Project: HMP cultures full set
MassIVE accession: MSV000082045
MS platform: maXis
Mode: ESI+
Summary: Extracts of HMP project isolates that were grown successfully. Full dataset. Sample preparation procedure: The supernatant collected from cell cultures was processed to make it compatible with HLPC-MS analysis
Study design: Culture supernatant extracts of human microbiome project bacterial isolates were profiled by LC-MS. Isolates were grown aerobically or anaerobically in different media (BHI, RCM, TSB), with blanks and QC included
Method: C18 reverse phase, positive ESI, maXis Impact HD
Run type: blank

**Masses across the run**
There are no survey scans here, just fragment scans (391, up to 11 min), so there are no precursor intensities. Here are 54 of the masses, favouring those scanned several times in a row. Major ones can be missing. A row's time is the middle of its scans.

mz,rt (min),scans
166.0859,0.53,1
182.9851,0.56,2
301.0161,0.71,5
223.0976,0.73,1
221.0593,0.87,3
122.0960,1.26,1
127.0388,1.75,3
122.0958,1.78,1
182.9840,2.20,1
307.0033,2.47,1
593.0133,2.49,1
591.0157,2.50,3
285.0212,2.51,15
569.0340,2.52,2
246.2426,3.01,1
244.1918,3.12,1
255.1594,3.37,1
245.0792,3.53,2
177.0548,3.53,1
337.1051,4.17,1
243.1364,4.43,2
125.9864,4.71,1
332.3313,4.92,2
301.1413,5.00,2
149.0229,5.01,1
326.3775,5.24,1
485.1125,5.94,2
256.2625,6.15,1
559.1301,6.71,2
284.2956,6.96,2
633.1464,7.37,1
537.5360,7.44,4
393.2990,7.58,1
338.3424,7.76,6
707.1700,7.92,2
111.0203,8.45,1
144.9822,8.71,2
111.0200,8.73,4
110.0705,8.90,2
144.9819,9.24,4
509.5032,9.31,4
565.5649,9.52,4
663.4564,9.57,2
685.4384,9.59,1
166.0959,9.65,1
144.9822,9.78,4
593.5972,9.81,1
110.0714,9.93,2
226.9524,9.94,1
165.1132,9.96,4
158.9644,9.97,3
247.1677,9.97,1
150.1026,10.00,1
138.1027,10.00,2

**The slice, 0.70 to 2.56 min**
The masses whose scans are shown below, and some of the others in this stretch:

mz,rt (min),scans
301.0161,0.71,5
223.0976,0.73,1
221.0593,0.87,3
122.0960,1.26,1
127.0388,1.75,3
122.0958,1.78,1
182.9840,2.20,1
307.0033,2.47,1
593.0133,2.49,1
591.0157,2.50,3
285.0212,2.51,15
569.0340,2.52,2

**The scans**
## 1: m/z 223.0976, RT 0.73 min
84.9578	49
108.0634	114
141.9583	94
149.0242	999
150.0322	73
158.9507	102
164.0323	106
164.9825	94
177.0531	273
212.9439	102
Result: Composition C12H15O4+; not identified further. A better scan would help confirm this.

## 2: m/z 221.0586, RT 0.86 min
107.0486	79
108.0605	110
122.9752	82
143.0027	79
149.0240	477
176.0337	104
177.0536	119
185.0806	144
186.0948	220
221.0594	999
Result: Ion formula probably C10H10ClN4+. A better scan would help confirm this.

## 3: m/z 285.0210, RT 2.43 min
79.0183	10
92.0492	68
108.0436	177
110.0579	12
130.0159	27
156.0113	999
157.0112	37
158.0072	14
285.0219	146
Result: Sulfachloropyridazine, C10H9ClN4O2S, [M+H]+, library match (level 2). SMILES Nc1ccc(S(=O)(=O)Nc2ccc(Cl)nn2)cc1 Alternative with the same formula: Sulfaclozine (Nc1ccc(S(=O)(=O)Nc2cncc(Cl)n2)cc1).
Annotated peaks: 92.0492 = C6H6N+; 108.0436 = C6H6NO+; 130.0159 = C4H5ClN3+; 156.0113 = C6H6NO2S+; 285.0219 = C10H10ClN4O2S+ (precursor)

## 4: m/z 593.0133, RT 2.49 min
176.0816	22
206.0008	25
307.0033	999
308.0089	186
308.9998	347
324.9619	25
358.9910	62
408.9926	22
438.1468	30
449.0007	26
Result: Ion formula probably C20H18Cl2N8NaO4S2+. What was isolated is the M+2 isotope of that ion.

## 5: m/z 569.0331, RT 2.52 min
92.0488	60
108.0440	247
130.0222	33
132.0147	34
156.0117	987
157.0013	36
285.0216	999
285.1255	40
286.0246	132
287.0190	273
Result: Appears at about the same time as scan 3, and the two masses fit one molecule, C10H9ClN4O2S, as [M+H]+ there and [2M+H]+ here. The ion is then C20H19Cl2N8O4S2+.
Annotated peaks: 92.0488 = C6H6N+; 108.0440 = C6H6NO+; 156.0117 = C6H6NO2S+

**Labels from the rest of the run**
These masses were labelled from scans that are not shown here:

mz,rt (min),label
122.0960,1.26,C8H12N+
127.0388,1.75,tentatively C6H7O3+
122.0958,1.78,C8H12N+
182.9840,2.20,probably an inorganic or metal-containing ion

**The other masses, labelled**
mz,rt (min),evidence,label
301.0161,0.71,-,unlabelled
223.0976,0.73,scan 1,probably C12H15O4+
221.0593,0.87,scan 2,tentatively C10H10ClN4+
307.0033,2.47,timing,"probably [M+Na]+ of the molecule that gives 285.0212 (putatively Sulfachloropyridazine or an isomer), often an added standard"
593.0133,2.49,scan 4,perhaps an isotope peak of C20H18Cl2N8NaO4S2+
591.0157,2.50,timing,"probably [2M+Na]+ of the molecule that gives 285.0212 (putatively Sulfachloropyridazine or an isomer), often an added standard"
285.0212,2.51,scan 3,"putatively Sulfachloropyridazine or an isomer, C10H9ClN4O2S [M+H]+, often an added standard"
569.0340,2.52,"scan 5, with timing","probably [2M+H]+ of the molecule that gives 285.0212 (putatively Sulfachloropyridazine or an isomer), often an added standard"

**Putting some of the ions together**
- At 2.51 min, 4 masses probably come from one molecule, putatively Sulfachloropyridazine or an isomer (C10H9ClN4O2S), often an added standard: 285.0212 [M+H]+, 307.0033 [M+Na]+, 569.0340 [2M+H]+ and 591.0157 [2M+Na]+.